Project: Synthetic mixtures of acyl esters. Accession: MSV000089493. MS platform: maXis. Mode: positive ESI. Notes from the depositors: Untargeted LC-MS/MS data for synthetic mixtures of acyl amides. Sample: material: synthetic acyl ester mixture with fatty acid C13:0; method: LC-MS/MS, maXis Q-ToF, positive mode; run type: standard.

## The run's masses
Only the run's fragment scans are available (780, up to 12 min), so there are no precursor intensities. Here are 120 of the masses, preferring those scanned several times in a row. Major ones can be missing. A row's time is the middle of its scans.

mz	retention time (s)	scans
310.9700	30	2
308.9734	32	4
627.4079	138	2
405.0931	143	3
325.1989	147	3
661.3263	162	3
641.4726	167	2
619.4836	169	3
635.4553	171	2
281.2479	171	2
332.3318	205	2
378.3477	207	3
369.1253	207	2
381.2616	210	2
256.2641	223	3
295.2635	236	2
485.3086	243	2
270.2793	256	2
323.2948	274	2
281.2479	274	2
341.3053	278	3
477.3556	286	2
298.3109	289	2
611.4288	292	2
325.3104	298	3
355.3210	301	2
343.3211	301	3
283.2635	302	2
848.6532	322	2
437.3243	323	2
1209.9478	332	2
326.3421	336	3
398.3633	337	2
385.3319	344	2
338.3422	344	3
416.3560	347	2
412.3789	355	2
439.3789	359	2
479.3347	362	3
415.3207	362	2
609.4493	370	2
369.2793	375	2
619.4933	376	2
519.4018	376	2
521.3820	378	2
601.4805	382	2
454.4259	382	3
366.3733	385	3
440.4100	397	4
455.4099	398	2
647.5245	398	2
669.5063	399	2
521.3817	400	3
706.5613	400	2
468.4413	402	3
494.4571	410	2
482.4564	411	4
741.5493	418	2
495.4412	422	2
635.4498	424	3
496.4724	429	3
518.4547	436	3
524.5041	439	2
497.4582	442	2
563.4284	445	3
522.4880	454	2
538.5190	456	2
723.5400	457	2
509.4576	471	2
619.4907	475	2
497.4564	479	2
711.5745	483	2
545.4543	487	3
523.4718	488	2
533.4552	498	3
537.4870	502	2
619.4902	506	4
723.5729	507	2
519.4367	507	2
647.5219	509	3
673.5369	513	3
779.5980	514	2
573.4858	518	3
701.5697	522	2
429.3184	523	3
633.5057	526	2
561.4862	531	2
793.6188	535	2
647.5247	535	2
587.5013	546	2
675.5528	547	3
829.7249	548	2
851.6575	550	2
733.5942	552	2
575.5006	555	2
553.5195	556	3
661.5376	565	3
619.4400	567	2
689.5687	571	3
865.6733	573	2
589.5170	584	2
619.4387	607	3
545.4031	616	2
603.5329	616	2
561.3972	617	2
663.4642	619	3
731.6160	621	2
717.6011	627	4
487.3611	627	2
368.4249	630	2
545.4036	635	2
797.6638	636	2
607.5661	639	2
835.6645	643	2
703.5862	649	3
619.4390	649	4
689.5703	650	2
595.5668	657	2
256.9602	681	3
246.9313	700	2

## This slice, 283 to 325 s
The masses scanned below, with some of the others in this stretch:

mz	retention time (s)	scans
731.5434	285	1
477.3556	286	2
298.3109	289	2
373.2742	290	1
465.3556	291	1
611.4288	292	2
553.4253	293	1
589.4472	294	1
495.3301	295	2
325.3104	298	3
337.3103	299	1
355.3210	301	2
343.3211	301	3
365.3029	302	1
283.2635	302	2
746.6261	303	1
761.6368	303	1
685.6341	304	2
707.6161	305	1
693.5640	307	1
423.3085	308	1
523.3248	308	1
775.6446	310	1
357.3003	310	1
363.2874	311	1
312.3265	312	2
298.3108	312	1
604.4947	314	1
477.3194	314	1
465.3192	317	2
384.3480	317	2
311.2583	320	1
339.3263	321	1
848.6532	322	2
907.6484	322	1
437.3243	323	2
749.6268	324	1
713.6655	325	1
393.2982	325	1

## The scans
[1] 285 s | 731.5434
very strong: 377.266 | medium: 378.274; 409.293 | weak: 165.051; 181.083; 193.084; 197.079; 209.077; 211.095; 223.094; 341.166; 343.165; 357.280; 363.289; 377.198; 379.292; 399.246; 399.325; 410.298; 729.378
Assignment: Ion formula probably C42H76NaO8+. Confidence 0.52.
Peak assignments: 197.079 C8H14NaO4+; 223.094 C10H16NaO4+; 357.280 C24H37O2+; 363.289 C23H39O3+; 377.266 C21H38NaO4+; 409.293 C22H42NaO5+

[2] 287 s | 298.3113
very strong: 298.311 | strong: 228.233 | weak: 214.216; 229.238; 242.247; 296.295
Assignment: Likely amylamine-C14:0, CCCCCCCCCCCCCC(=O)NCCCCC or a close isomer (C19H39NO, [M+H]+). Confidence 0.74.
Peak assignments: 214.216 C13H28NO+; 228.233 C14H30NO+; 242.247 C15H32NO+; 298.311 precursor
Chance of each structure for C19H39NO [M+H]+: amylamine-C14:0, CCCCCCCCCCCCCC(=O)NCCCCC (0.23); none of these (0.77)

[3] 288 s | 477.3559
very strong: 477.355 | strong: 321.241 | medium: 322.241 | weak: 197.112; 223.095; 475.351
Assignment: Ion formula probably C27H50NaO5+. Confidence 0.64.
Peak assignments: 223.095 C10H16NaO4+; 321.241 C18H34NaO3+

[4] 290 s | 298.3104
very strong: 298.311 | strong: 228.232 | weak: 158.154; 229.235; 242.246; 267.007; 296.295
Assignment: Ion C19H40NO+, likely [M+H]+ of C19H39NO; structure open. Confidence 0.98. Class: Fatty Acyls.
Peak assignments: 158.154 C9H20NO+; 228.232 C14H30NO+; 298.311 precursor
Chance of each structure for C19H39NO [M+H]+: amylamine-C14:0, CCCCCCCCCCCCCC(=O)NCCCCC (0.18); CCCCCCCCCCCCCC(=O)NCC(C)CC (in silico) (0.10); 3-methylbutan-1-amine tetradecanoyl chloride, CCCCCCCCCCCCCC(=O)NCCC(C)C (0.04); none of these (0.68)

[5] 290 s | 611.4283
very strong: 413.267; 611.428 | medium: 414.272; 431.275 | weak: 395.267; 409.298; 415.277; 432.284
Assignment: [M+Na]+ of C36H60O6; a weak lead is C=CCCCCCCCCCC(=O)OC1CCC2(C)C(C1)CC(O)C1C2CC(O)C2(C)C(C(C)CCC(=O)O)CCC12 or something close to it. Confidence 0.53. Class: Steroids and steroid derivatives.

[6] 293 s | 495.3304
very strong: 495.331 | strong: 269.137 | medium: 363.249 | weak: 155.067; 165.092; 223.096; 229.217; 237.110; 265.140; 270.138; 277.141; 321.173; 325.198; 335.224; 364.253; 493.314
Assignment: Ion C26H48NaO7+, likely [M+Na]+ of C26H48O7; structure open. Confidence 0.75.
Peak assignments: 223.096 C12H15O4+; 237.110 C11H18NaO4+; 265.140 C13H22NaO4+; 269.137 C12H22NaO5+; 277.141 C14H22NaO4+; 325.198 C16H30NaO5+; 363.249 C20H36NaO4+; 495.331 precursor

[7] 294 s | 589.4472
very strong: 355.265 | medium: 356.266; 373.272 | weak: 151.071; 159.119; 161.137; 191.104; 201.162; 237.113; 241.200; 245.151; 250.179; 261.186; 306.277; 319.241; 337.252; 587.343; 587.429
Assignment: Comes out with scan 5, and the two masses fit one molecule, C36H60O6, as [M+Na]+ there and [M+H]+ here. So this ion is probably C36H61O6+.

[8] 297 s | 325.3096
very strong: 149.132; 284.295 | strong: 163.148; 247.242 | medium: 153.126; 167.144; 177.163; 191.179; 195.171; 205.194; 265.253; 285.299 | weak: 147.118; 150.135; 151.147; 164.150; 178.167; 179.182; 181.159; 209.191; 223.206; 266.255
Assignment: Formula: undetermined. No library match.

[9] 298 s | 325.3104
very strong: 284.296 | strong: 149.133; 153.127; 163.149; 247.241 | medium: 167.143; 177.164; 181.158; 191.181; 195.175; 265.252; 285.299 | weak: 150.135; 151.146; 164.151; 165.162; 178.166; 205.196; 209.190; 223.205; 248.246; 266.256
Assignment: Ion C21H41O2+, likely [M+H]+ of C21H40O2; structure open. Confidence 0.89. Class: Fatty Acyls.
Peak assignments: 149.133 C11H17+; 153.127 C10H17O+; 163.149 C12H19+; 167.143 C11H19O+; 177.164 C13H21+; 181.158 C12H21O+; 195.175 C13H23O+; 209.190 C14H25O+; 223.205 C15H27O+; 247.241 C18H31+; 265.252 C18H33O+

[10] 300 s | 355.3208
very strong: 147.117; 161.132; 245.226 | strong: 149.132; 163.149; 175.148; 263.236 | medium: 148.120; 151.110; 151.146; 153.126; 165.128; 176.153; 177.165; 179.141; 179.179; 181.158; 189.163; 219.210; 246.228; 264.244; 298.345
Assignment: Ion C22H43O3+, likely [M+H]+ of C22H42O3; structure open. Confidence 0.99. Class: Fatty Acyls.
Peak assignments: 147.117 C11H15+; 149.132 C11H17+; 161.132 C12H17+; 163.149 C12H19+; 165.128 C11H17O+; 175.148 C13H19+; 179.179 C13H23+; 181.158 C12H21O+; 189.163 C14H21+

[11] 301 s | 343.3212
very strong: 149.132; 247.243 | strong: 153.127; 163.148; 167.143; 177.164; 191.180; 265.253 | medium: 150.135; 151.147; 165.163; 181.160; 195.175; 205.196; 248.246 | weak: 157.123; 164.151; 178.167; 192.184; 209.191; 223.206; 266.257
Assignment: Ion C21H43O3+, likely [M+H]+ of C21H42O3; structure open. Confidence 0.99. Class: Fatty Acyls.
Peak assignments: 149.132 C11H17+; 153.127 C10H17O+; 157.123 C9H17O2+; 163.148 C12H19+; 165.163 C12H21+; 167.143 C11H19O+; 177.164 C13H21+; 247.243 C18H31+; 265.253 C18H33O+

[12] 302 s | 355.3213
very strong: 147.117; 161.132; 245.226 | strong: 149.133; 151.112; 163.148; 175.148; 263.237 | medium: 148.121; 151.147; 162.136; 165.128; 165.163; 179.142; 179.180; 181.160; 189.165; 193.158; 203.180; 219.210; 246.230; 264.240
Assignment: Ion C22H43O3+, likely [M+H]+ of C22H42O3; structure open. Confidence 0.99. Class: Fatty Acyls.
Peak assignments: 147.117 C11H15+; 149.133 C11H17+; 151.112 C10H15O+; 161.132 C12H17+; 163.148 C12H19+; 165.128 C11H17O+; 165.163 C12H21+; 175.148 C13H19+; 179.142 C12H19O+; 179.180 C13H23+; 189.165 C14H21+; 193.158 C13H21O+

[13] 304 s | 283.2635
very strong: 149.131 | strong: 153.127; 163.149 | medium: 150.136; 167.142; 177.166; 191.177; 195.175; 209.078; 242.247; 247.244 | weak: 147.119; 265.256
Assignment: Composition C18H35O2+; not identified further. This scan alone may not settle the call.

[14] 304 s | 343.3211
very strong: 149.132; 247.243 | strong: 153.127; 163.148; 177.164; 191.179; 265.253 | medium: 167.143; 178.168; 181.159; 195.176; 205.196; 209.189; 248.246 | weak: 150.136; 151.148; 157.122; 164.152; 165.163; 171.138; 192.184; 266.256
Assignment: Ion C21H43O3+, likely [M+H]+ of C21H42O3; structure open. Confidence 0.99. Class: Fatty Acyls.
Peak assignments: 149.132 C11H17+; 151.148 C11H19+; 153.127 C10H17O+; 157.122 C9H17O2+; 163.148 C12H19+; 165.163 C12H21+; 167.143 C11H19O+; 171.138 C10H19O2+; 177.164 C13H21+; 181.159 C12H21O+; 247.243 C18H31+; 265.253 C18H33O+

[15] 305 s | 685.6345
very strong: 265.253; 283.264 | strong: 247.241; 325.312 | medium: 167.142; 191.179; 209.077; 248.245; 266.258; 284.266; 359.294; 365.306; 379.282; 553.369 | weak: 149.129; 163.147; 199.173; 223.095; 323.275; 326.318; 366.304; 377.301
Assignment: Appears at about the same time as scan 11, and the two masses fit one molecule, C21H42O3, as [M+H]+ there and [2M+H]+ here. That would make the ion C42H85O6+.
Peak assignments: 167.142 C11H19O+; 191.179 C14H23+; 247.241 C18H31+; 265.253 C18H33O+; 283.264 C18H35O2+; 359.294 C24H39O2+

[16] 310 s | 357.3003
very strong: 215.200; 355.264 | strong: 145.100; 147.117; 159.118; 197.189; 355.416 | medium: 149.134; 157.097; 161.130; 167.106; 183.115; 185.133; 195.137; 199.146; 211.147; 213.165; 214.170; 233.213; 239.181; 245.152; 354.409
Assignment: C21H40O4, [M+H]+, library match (level 2). SMILES CCCCCCCCCCCCC(=O)OC(CCCCC)CC(=O)O Chain isomers are possible.
Peak assignments: 145.100 C11H13+; 147.117 C11H15+; 159.118 C12H15+; 167.106 C10H15O2+; 185.133 C14H17+; 197.189 C13H25O+; 215.200 C13H27O2+

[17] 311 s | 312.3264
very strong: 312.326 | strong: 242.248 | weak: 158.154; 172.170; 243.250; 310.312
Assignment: [M+H]+ of C20H41NO; a weak lead is amylamine-C15:0, CCCCCCCCCCCCCCC(=O)NCCCCC or something close to it. Confidence 0.53. Class: Fatty Acyls.
Peak assignments: 158.154 C9H20NO+; 242.248 C15H32NO+; 312.326 precursor

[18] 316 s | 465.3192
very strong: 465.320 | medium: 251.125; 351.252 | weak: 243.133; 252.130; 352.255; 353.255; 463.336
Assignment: Ion formula probably C25H46NaO6+. This scan alone may not settle the call. Confidence 0.70.
Peak assignments: 251.125 C12H20NaO4+; 351.252 C21H35O4+; 465.320 precursor

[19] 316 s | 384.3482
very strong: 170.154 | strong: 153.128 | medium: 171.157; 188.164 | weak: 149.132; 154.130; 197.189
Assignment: Composition C23H46NO3+; not identified further. Confidence 0.99. Class: Fatty Acyls.
Peak assignments: 153.128 C10H17O+; 170.154 C10H20NO+; 188.164 C10H22NO2+

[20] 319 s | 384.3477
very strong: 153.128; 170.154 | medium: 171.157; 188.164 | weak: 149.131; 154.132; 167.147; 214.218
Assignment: Composition C23H46NO3+; not identified further. Confidence 0.99. Class: Fatty Acyls.
Peak assignments: 153.128 C10H17O+; 170.154 C10H20NO+; 188.164 C10H22NO2+

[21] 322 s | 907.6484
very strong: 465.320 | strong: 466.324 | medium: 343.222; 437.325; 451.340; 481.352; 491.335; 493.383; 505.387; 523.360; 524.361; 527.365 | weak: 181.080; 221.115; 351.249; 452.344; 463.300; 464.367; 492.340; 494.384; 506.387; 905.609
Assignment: Ion formula probably C50H92NaO12+. Another ion of the same compound would help confirm this. Confidence 0.50.
Peak assignments: 221.115 C11H18NaO3+; 437.325 C24H46NaO5+; 451.340 C25H48NaO5+; 463.300 C34H39O+; 481.352 C28H49O6+; 491.335 C27H48NaO6+; 493.383 C37H49+; 523.360 C28H52NaO7+

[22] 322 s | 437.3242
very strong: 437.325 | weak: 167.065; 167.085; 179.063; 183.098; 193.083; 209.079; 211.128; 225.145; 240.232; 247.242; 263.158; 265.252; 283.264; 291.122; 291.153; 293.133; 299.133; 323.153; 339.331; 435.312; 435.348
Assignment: Formula: undetermined. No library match.

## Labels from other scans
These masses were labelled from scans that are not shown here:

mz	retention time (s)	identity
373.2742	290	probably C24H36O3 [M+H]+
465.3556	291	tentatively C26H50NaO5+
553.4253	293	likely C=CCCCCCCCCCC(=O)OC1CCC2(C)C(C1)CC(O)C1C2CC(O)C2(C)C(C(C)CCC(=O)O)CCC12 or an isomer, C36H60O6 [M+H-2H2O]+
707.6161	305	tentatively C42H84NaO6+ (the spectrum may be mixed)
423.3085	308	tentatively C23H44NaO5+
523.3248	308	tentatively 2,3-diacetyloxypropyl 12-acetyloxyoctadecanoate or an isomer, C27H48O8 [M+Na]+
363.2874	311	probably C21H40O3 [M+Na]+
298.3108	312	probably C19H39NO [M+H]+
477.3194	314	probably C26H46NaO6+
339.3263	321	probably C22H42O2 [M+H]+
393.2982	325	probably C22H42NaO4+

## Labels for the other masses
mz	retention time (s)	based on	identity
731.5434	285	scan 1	tentatively C42H76NaO8+
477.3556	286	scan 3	tentatively C27H50NaO5+
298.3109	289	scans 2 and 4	likely amylamine-C14:0 or an isomer, C19H39NO [M+H]+
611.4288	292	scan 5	tentatively C=CCCCCCCCCCC(=O)OC1CCC2(C)C(C1)CC(O)C1C2CC(O)C2(C)C(C(C)CCC(=O)O)CCC12 or an isomer, C36H60O6 [M+Na]+
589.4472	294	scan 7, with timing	probably [M+H]+ of the molecule that gives 611.4288 (C36H60O6)
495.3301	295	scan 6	probably C26H48O7 [M+Na]+
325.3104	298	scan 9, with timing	probably [M+H-H2O]+ of the molecule that gives 343.3211 (C21H42O3)
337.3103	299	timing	probably [M+H-H2O]+ of the molecule that gives 355.3210 (C22H42O3)
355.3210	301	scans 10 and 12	probably C22H42O3 [M+H]+
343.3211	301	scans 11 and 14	probably C21H42O3 [M+H]+
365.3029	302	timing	probably [M+Na]+ of the molecule that gives 343.3211 (C21H42O3)
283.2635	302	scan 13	probably C18H35O2+
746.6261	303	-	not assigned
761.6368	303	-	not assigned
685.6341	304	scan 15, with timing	probably [2M+H]+ of the molecule that gives 343.3211 (C21H42O3)
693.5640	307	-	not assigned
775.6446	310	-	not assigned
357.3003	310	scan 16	putatively CCCCCCCCCCCCC(=O)OC(CCCCC)CC(=O)O or an isomer, C21H40O4 [M+H]+
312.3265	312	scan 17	tentatively amylamine-C15:0 or an isomer, C20H41NO [M+H]+
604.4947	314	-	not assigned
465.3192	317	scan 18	tentatively C25H46NaO6+
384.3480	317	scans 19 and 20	C23H46NO3+
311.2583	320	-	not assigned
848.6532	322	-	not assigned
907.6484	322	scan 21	tentatively C50H92NaO12+
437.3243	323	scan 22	not assigned
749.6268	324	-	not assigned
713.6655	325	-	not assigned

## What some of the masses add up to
- At 292 s, 2 masses probably come from one molecule, tentatively C=CCCCCCCCCCC(=O)OC1CCC2(C)C(C1)CC(O)C1C2CC(O)C2(C)C(C(C)CCC(=O)O)CCC12 or an isomer (C36H60O6): 611.4288 [M+Na]+ and 589.4472 [M+H]+.
- At 301 s, 2 masses probably come from one molecule, C22H42O3: 355.3210 [M+H]+ and 337.3103 [M+H-H2O]+.
- At 301 s, 4 masses probably come from one molecule, C21H42O3: 343.3211 [M+H]+, 365.3029 [M+Na]+, 325.3104 [M+H-H2O]+ and 685.6341 [2M+H]+.